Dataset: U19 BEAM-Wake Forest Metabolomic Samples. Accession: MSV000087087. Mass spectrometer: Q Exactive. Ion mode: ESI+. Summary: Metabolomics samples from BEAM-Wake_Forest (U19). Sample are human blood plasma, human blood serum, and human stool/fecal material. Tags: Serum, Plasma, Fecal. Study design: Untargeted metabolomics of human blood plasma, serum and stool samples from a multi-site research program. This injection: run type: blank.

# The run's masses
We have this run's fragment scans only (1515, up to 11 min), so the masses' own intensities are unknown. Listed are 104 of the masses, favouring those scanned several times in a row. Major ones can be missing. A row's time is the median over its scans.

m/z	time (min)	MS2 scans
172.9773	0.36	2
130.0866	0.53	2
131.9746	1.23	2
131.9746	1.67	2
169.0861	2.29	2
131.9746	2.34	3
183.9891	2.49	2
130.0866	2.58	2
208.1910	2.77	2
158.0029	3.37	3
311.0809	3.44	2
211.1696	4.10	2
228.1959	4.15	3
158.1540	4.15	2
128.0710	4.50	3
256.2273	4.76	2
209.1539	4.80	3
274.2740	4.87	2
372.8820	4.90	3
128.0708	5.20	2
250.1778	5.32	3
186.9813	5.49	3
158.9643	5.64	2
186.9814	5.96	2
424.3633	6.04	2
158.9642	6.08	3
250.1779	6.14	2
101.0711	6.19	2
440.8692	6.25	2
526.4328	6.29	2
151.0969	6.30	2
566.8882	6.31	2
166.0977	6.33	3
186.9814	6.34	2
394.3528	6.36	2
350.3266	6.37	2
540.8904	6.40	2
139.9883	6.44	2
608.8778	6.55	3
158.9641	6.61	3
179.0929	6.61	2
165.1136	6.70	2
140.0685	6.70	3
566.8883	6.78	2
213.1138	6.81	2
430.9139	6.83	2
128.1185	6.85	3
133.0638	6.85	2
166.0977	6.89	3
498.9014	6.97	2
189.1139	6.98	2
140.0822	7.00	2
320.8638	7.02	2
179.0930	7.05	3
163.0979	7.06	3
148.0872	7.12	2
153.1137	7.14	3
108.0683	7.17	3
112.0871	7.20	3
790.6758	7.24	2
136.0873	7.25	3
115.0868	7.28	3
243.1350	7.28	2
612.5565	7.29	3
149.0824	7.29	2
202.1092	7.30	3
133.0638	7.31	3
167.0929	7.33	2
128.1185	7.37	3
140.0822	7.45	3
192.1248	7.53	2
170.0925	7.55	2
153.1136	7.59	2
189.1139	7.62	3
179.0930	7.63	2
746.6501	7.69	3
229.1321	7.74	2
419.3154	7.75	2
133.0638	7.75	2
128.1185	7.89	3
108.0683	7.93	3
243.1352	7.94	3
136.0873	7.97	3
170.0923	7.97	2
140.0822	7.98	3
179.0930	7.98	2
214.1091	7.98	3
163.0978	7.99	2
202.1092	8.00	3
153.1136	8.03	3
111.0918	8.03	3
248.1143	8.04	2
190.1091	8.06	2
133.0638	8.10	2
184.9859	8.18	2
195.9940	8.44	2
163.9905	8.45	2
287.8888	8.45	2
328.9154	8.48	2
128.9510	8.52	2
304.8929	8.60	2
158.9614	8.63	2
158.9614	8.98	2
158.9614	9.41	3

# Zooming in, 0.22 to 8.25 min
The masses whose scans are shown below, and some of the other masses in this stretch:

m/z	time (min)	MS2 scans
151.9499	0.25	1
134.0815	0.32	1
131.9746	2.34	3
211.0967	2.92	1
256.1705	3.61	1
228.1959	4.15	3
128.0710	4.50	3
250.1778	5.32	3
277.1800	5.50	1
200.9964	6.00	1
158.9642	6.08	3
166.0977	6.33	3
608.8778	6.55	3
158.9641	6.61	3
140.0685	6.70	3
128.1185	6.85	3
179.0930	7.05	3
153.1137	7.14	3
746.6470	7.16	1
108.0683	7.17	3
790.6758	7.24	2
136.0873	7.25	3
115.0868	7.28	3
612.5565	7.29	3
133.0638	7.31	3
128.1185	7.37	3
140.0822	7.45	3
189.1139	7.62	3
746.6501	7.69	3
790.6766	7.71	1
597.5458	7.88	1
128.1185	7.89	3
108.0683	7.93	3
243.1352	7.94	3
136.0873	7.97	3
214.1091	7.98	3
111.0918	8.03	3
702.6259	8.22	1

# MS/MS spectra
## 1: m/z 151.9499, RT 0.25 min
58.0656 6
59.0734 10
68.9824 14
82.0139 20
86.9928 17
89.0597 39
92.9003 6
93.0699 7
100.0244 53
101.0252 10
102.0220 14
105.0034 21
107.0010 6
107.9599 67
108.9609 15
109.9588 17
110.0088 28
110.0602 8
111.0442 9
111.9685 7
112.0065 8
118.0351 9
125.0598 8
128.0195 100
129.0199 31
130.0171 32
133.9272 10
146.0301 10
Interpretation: Neutral losses: CO2 to 107.9599.

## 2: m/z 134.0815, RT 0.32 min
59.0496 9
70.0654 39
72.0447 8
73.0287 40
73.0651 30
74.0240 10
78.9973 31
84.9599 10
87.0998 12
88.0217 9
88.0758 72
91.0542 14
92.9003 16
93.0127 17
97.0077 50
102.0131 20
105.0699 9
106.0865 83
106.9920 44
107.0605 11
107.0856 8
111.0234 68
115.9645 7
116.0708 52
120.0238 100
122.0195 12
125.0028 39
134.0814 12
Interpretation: Ion C5H12NO3+, likely [M+H]+ of C5H11NO3; structure open.

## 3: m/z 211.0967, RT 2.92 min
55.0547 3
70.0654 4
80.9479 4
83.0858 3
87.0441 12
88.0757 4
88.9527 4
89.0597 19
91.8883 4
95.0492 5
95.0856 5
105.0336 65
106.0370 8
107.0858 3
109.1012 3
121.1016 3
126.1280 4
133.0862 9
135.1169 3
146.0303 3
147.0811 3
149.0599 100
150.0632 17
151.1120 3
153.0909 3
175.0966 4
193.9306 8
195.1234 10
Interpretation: [M+H]+ of C11H14O4; best candidate, uncertain: 2-(2-Hydroxyethoxy)ethyl benzoate, O=C(OCCOCCO)c1ccccc1. Likely class: Benzene and substituted derivatives. This scan alone may not settle the call.
Ranked candidates for C11H14O4 [M+H]+: 2-(2-Hydroxyethoxy)ethyl benzoate, O=C(OCCOCCO)c1ccccc1 (58%); other (42%)
Annotated peaks: m/z 149.0599 C9H9O2+; m/z 105.0336 C7H5O+; m/z 95.0856 C7H11+; m/z 95.0492 C6H7O+; m/z 89.0597 C4H9O2+; m/z 87.0441 C4H7O2+

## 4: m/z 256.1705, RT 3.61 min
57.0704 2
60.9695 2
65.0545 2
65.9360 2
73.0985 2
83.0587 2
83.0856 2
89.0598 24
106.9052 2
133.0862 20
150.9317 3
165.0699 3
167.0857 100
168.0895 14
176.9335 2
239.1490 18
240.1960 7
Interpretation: Composition C17H22NO+; not identified further. Likely class: Benzene and substituted derivatives. This scan alone may not settle the call.
Annotated peaks: m/z 167.0857 C13H11+

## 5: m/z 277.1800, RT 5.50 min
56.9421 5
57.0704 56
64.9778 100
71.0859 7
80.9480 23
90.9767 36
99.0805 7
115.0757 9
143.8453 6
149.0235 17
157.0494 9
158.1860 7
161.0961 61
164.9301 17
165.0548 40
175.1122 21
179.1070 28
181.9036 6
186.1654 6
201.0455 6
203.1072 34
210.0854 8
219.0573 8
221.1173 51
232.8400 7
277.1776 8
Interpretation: Ion C17H25O3+, likely [M+H]+ of C17H24O3; structure open.
Annotated peaks: m/z 277.1776 C17H25O3+ precursor; m/z 221.1173 C13H17O3+; m/z 203.1072 C13H15O2+; m/z 179.1070 C11H15O2+; m/z 175.1122 C12H15O+; m/z 165.0548 C9H9O3+; m/z 161.0961 C11H13O+; m/z 149.0235 C8H5O3+; m/z 115.0757 C6H11O2+; m/z 99.0805 C6H11O+; m/z 71.0859 C5H11+; m/z 57.0704 C4H9+

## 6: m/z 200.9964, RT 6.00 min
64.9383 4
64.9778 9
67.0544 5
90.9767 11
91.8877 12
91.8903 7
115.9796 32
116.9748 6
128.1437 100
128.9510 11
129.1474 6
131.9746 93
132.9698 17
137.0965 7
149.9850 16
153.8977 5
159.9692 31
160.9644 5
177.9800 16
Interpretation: Reads as inorganic or metal-containing ion.

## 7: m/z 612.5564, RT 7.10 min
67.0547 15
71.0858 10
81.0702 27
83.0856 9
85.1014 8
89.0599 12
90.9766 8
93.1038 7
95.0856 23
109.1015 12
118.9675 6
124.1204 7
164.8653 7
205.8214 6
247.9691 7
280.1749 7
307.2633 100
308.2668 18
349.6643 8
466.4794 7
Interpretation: Tentative composition C37H74NO5+.
Annotated peaks: m/z 307.2633 C20H35O2+; m/z 109.1015 C8H13+; m/z 95.0856 C7H11+; m/z 85.1014 C6H13+; m/z 83.0856 C6H11+; m/z 81.0702 C6H9+; m/z 71.0858 C5H11+; m/z 67.0547 C5H7+

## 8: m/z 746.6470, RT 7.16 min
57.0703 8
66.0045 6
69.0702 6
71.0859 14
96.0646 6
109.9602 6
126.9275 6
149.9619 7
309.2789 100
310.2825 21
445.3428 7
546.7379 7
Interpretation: Fragments with one fitting formula: 71.0859 C5H11+, 69.0702 C5H9+, 57.0703 C4H9+.

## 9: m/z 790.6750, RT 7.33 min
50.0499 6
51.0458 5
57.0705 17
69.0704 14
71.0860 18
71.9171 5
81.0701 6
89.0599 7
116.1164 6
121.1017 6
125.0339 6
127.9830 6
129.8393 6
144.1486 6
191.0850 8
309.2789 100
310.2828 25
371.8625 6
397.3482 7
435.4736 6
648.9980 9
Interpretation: Fragments with one fitting formula: 121.1017 C9H13+, 89.0599 C4H9O2+, 81.0701 C6H9+, 71.0860 C5H11+, 69.0704 C5H9+, 57.0705 C4H9+.

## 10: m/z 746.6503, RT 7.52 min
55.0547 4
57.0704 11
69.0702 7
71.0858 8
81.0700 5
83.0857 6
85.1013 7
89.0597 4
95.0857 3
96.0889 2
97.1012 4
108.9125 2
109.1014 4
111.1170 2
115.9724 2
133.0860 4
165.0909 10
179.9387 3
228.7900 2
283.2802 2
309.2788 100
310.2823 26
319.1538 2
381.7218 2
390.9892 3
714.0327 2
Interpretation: Ranked ion formulas (unconfirmed): C43H88NO8+ 0.73. Under C43H88NO8+: assigned ions: 309.2788 C20H37O2+, 165.0909 C10H13O2+, 85.1013 C6H13+, 83.0857 C6H11+, 81.0700 C6H9+, 71.0858 C5H11+, 69.0702 C5H9+, 57.0704 C4H9+.

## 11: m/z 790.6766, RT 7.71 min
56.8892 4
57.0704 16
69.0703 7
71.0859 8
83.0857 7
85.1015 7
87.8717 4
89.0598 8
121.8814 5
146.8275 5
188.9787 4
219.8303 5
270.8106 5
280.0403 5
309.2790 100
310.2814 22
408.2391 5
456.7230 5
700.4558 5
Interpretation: Fragments with one fitting formula: 89.0598 C4H9O2+, 85.1015 C6H13+, 83.0857 C6H11+, 71.0859 C5H11+, 69.0703 C5H9+, 57.0704 C4H9+.

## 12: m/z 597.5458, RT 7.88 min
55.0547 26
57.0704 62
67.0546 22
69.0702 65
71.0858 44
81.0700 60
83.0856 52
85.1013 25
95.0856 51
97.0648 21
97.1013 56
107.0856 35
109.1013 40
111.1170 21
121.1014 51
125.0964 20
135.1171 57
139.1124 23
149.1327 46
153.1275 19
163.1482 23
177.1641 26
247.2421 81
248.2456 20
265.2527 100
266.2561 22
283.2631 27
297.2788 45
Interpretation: Ion C37H73O5+, likely [M+H]+ of C37H72O5; structure open. Likely class: Fatty Acyls.
Ranked candidates for C37H72O5 [M+H]+: (18-methoxy-18-oxooctadecan-7-yl) 12-hydroxyoctadecanoate, CCCCCCC(O)CCCCCCCCCCC(=O)OC(CCCCCC)CCCCCCCCCCC(=O)OC (26%); other (74%)
Annotated peaks: m/z 297.2788 C19H37O2+; m/z 283.2631 C18H35O2+; m/z 265.2527 C18H33O+; m/z 247.2421 C18H31+; m/z 177.1641 C13H21+; m/z 163.1482 C12H19+; m/z 153.1275 C10H17O+; m/z 149.1327 C11H17+; m/z 139.1124 C9H15O+; m/z 135.1171 C10H15+; m/z 125.0964 C8H13O+; m/z 121.1014 C9H13+; m/z 111.1170 C8H15+; m/z 109.1013 C8H13+; m/z 107.0856 C8H11+; m/z 97.1013 C7H13+; m/z 97.0648 C6H9O+; m/z 95.0856 C7H11+; m/z 85.1013 C6H13+; m/z 83.0856 C6H11+; m/z 81.0700 C6H9+; m/z 71.0858 C5H11+; m/z 69.0702 C5H9+; m/z 67.0546 C5H7+; m/z 57.0704 C4H9+; m/z 55.0547 C4H7+

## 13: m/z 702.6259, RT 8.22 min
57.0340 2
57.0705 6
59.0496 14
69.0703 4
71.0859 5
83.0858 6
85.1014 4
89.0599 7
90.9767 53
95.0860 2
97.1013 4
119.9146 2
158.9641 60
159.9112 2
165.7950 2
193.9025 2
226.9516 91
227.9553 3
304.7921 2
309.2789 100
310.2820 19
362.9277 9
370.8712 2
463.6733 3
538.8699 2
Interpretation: Fragments with one fitting formula: 89.0599 C4H9O2+, 83.0858 C6H11+, 71.0859 C5H11+, 59.0496 C3H7O+, 57.0705 C4H9+.

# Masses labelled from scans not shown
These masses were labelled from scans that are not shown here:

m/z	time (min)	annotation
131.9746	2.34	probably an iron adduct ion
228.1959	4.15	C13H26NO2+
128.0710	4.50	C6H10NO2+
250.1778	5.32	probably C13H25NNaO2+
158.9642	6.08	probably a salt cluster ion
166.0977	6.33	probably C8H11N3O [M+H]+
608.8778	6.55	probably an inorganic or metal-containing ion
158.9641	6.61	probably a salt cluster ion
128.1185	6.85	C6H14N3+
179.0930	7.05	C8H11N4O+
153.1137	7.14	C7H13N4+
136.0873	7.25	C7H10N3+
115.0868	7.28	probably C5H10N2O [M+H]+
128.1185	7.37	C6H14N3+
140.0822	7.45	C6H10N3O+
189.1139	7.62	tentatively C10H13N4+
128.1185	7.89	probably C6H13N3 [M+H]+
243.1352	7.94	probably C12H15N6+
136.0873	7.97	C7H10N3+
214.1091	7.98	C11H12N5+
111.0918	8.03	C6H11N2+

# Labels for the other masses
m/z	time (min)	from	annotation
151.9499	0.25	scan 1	unlabelled
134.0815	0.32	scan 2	probably C5H11NO3 [M+H]+
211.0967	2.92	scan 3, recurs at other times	tentatively 2-(2-Hydroxyethoxy)ethyl benzoate, C11H14O4 [M+H]+, usually a lab contaminant (perhaps background, or a peak's tail)
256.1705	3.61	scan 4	probably C17H22NO+
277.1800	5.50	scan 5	probably C17H24O3 [M+H]+
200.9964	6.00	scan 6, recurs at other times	probably an inorganic or metal-containing ion (perhaps background, or a peak's tail)
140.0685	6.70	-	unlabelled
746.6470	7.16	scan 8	unlabelled
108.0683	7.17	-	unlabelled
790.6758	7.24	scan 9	unlabelled
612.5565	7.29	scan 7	tentatively C37H74NO5+
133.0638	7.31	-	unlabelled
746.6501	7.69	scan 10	unlabelled
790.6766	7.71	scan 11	unlabelled
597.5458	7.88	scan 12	probably C37H72O5 [M+H]+
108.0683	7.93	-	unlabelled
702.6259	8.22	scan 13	unlabelled